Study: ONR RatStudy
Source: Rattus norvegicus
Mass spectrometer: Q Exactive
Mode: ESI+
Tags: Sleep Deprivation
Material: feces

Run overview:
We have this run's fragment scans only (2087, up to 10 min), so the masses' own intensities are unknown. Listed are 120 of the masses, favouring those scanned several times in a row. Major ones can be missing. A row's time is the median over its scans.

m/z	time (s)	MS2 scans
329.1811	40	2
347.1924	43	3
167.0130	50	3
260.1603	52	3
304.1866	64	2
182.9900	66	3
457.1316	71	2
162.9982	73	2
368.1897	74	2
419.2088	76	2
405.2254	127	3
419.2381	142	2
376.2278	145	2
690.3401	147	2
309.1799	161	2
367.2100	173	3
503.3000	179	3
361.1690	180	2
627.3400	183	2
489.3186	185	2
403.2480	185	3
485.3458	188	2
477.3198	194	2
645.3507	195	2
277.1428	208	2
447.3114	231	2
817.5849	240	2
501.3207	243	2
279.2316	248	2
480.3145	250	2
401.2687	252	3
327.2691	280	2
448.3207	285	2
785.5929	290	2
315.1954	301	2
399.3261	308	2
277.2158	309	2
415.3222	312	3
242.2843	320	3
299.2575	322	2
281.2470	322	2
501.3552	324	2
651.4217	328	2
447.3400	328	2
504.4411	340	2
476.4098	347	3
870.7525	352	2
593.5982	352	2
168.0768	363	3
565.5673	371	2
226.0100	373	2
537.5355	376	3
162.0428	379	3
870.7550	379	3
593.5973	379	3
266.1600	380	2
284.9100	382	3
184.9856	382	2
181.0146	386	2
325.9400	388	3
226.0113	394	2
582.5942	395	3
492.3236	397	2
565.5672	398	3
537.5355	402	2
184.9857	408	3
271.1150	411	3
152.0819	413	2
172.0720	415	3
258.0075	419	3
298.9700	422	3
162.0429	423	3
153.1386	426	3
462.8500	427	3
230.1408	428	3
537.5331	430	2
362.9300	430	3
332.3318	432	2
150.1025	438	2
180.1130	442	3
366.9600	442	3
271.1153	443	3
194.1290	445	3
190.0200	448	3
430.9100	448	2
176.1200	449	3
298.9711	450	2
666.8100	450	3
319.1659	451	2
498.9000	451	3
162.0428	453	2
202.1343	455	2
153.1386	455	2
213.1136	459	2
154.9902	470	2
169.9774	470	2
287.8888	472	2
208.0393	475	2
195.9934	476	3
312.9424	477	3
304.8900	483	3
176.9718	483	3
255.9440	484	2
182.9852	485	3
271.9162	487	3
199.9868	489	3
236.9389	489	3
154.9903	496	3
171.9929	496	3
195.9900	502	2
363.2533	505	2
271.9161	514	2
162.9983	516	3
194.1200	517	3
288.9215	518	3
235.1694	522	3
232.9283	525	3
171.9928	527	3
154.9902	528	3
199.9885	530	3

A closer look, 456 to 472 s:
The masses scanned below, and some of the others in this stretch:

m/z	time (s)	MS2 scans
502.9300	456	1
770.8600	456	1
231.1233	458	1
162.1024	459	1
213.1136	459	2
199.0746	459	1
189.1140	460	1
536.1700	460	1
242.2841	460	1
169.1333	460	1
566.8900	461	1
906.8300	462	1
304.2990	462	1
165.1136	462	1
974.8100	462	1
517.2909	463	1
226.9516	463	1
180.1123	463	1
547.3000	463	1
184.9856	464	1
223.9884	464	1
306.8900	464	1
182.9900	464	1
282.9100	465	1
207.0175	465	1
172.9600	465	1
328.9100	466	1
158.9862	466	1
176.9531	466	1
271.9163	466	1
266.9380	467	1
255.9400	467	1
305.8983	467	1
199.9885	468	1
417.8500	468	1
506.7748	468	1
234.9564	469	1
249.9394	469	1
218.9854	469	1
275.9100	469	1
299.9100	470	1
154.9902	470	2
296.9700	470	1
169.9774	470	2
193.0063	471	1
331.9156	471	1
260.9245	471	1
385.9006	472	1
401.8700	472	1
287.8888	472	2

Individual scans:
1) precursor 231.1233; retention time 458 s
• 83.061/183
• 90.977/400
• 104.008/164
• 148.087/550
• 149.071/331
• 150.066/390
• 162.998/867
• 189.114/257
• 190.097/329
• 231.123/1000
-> Composition C12H15N4O+; not identified further. A better scan would help confirm this.
Peak formulas, by exact mass: 83.061 = C4H7N2+; 148.087 = C8H10N3+; 149.071 = C8H9N2O+; 150.066 = C7H8N3O+; 189.114 = C10H13N4+; 190.097 = C10H12N3O+; 231.123 = C12H15N4O+ (precursor)

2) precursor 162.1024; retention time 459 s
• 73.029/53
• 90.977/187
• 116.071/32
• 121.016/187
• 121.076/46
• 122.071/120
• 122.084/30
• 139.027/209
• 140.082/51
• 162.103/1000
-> Composition C9H12N3+; not identified further. A better scan would help confirm this.

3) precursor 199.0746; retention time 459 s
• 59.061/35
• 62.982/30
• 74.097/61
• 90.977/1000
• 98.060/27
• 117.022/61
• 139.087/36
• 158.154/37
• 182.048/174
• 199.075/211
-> Mass differences fit NH3 to 182.048. Low-mass fragments fit 74.097 C4H12N+.

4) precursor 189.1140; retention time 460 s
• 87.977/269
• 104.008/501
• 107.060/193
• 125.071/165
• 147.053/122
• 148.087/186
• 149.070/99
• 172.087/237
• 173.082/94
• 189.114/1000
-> Best ion formula, uncertain: C10H13N4+.

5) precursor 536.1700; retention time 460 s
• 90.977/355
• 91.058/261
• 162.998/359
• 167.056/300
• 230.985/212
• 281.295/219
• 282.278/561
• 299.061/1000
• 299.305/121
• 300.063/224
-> Likely siloxane background ion. A better scan would help confirm this.

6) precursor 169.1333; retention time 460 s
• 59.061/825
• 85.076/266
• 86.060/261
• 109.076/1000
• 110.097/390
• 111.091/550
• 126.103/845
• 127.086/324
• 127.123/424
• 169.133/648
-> Likely formula C9H16N2O ([M+H]+, ion C9H17N2O+).
Peak formulas, by exact mass: 59.061 = C2H7N2+; 85.076 = C4H9N2+; 86.060 = C4H8NO+; 109.076 = C6H9N2+; 110.097 = C7H12N+; 111.091 = C6H11N2+; 127.086 = C6H11N2O+; 127.123 = C7H15N2+; 169.133 = C9H17N2O+ (precursor)

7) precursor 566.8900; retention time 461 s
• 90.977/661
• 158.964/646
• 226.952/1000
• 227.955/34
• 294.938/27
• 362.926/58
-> Likely salt cluster ion.

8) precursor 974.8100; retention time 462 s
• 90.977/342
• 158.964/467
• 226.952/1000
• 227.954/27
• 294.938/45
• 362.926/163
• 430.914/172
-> Likely salt cluster ion.

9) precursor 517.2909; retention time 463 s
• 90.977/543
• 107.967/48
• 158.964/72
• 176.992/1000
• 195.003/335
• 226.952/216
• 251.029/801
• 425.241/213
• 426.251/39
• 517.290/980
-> A weak lead: LPG O-18:2, C24H47O8P, [M+Na]+.
Peak formulas, by exact mass: 176.992 = C3H7NaO5P+; 195.003 = C3H9NaO6P+; 251.029 = C6H13NaO7P+; 425.241 = C21H39NaO5P+; 517.290 = C24H47NaO8P+ (precursor)

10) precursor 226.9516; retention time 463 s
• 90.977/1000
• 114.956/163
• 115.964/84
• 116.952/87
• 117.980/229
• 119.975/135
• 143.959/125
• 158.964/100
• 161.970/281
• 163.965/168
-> Likely salt cluster ion.

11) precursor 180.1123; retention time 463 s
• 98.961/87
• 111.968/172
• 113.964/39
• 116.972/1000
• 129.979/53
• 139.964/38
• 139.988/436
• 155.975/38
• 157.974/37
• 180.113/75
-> Best ion formula, uncertain: C9H14N3O+. A better scan would help confirm this. Some main peaks are unassigned, so the spectrum may be mixed.

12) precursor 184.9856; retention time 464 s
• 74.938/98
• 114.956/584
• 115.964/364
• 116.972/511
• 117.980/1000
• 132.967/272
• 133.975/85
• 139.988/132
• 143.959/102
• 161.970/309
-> Likely inorganic or metal-containing ion.

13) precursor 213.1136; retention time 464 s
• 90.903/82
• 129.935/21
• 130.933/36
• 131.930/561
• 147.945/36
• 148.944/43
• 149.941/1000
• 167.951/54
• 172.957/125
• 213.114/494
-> Likely inorganic or metal-containing ion.

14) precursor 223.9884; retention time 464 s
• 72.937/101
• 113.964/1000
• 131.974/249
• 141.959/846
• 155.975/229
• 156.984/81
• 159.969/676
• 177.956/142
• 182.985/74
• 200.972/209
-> Likely inorganic or metal-containing ion.

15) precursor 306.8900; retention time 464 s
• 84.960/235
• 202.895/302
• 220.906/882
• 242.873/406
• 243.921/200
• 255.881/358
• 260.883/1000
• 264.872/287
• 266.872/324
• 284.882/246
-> Likely inorganic or metal-containing ion.

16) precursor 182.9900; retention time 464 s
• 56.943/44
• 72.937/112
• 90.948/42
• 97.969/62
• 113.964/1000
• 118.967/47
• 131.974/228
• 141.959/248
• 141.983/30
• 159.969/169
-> Likely inorganic or metal-containing ion.

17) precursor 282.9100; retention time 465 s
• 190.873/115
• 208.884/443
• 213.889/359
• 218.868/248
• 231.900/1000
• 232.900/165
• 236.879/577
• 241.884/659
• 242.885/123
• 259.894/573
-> Likely inorganic or metal-containing ion.

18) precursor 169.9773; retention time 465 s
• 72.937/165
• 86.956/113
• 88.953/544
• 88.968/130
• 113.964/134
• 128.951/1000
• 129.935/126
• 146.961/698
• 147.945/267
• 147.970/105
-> Likely inorganic or metal-containing ion.

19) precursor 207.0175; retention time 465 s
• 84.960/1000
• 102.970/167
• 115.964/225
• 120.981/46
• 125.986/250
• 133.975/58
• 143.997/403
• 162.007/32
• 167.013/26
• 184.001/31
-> Likely inorganic or metal-containing ion.

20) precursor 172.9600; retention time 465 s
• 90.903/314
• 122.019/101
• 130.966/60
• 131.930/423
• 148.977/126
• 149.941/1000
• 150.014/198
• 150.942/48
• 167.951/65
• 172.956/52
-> Likely inorganic or metal-containing ion.

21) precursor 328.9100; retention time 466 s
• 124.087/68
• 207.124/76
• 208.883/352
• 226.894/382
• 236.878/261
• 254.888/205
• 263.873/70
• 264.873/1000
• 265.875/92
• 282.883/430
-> Likely inorganic or metal-containing ion.

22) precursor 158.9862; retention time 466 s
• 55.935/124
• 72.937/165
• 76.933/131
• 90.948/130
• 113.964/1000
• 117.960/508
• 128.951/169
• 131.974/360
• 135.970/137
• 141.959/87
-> Likely inorganic or metal-containing ion.

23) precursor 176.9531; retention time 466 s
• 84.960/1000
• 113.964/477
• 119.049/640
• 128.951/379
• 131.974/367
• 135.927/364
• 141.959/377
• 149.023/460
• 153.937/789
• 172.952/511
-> Likely inorganic or metal-containing ion.

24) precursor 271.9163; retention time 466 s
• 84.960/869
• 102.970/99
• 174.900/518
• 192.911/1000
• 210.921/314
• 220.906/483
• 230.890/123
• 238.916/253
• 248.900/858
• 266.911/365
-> Likely inorganic or metal-containing ion.

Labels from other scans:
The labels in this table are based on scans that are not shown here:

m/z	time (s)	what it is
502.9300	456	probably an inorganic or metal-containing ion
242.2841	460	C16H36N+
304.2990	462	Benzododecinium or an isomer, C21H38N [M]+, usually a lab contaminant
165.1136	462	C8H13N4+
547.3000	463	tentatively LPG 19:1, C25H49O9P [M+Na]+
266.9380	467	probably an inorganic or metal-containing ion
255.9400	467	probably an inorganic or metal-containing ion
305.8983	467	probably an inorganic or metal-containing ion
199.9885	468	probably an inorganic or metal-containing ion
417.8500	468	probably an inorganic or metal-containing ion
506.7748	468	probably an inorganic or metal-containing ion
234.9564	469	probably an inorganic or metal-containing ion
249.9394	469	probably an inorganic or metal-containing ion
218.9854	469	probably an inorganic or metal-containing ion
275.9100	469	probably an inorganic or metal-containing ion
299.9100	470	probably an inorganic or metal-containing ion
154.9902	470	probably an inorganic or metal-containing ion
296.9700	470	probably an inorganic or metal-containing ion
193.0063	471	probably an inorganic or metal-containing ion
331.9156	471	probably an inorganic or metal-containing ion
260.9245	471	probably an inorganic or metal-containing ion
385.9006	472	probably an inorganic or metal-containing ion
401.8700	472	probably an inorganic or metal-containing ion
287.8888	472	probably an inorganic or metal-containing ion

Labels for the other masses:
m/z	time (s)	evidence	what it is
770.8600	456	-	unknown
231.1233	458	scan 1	probably C12H15N4O+
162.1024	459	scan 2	probably C9H12N3+
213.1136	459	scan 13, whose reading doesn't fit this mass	unknown
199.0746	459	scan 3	unknown
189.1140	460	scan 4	tentatively C10H13N4+
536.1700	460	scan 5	probably a siloxane background ion
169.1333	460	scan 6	probably C9H16N2O [M+H]+
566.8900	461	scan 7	probably a salt cluster ion
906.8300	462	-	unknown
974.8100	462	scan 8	probably a salt cluster ion
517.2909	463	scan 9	tentatively LPG O-18:2, C24H47O8P [M+Na]+
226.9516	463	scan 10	probably a salt cluster ion
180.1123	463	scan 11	tentatively C9H14N3O+ (the spectrum may be mixed)
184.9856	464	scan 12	probably an inorganic or metal-containing ion
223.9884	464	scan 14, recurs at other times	probably an inorganic or metal-containing ion (perhaps background, or a peak's tail)
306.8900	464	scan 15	probably an inorganic or metal-containing ion
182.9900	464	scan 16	probably an inorganic or metal-containing ion
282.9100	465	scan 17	probably an inorganic or metal-containing ion
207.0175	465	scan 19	probably an inorganic or metal-containing ion
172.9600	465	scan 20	probably an inorganic or metal-containing ion
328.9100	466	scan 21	probably an inorganic or metal-containing ion
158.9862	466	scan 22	probably an inorganic or metal-containing ion
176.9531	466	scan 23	probably an inorganic or metal-containing ion
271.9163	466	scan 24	probably an inorganic or metal-containing ion
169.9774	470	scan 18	probably an inorganic or metal-containing ion